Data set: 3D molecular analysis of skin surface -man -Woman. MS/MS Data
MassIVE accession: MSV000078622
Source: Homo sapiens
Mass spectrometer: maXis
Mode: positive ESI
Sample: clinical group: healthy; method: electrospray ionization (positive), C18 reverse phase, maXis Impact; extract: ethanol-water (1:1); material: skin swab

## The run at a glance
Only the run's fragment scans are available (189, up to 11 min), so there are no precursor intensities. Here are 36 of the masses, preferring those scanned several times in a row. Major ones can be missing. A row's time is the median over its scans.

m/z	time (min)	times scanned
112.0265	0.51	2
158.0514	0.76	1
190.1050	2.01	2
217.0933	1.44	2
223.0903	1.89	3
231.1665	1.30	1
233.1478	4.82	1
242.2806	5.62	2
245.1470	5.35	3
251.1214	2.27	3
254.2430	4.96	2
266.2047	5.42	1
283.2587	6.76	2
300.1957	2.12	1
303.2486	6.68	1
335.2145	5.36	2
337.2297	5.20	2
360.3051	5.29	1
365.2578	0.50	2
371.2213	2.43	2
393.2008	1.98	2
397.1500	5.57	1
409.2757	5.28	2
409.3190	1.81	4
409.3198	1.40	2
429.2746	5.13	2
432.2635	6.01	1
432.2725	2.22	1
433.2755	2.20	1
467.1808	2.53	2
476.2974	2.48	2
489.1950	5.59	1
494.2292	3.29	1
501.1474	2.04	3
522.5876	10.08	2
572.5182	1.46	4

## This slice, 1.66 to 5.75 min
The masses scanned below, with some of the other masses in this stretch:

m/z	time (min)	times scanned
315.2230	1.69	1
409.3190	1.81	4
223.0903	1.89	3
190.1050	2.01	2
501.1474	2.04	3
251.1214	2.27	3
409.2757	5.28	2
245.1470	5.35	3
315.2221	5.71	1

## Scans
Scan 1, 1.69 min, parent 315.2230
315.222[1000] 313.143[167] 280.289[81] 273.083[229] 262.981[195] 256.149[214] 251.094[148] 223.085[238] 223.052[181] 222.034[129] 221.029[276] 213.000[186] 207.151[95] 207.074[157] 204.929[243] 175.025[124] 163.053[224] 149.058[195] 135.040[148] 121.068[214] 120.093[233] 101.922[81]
Ion formula probably C14H32N2NaO4+. This ion alone may not settle the call. Some main peaks are unassigned, so the spectrum may be mixed.

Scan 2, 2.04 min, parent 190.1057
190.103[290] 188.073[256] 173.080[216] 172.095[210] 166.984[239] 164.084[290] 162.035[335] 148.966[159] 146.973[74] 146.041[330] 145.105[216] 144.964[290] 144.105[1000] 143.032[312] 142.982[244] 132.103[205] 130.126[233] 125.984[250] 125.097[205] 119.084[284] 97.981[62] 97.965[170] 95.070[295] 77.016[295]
Ion formula C8H16NO4+; adduct and structure open. A better scan would help confirm this. Some main peaks are unassigned, so the spectrum may be mixed.

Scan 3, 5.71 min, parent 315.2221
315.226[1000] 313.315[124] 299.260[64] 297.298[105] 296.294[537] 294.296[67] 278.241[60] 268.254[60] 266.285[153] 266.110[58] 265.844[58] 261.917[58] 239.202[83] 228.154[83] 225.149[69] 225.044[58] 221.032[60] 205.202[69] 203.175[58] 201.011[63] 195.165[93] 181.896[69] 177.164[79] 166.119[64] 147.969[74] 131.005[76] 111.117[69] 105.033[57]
Ion formula probably C14H32N2NaO4+. This ion alone may not settle the call.

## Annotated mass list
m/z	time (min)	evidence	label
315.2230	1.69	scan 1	tentatively C14H32N2NaO4+ (the spectrum may be mixed)
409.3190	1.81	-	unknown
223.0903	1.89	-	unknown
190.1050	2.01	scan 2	probably C8H16NO4+ (the spectrum may be mixed)
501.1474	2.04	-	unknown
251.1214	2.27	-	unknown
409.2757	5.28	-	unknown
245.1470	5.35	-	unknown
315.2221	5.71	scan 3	tentatively C14H32N2NaO4+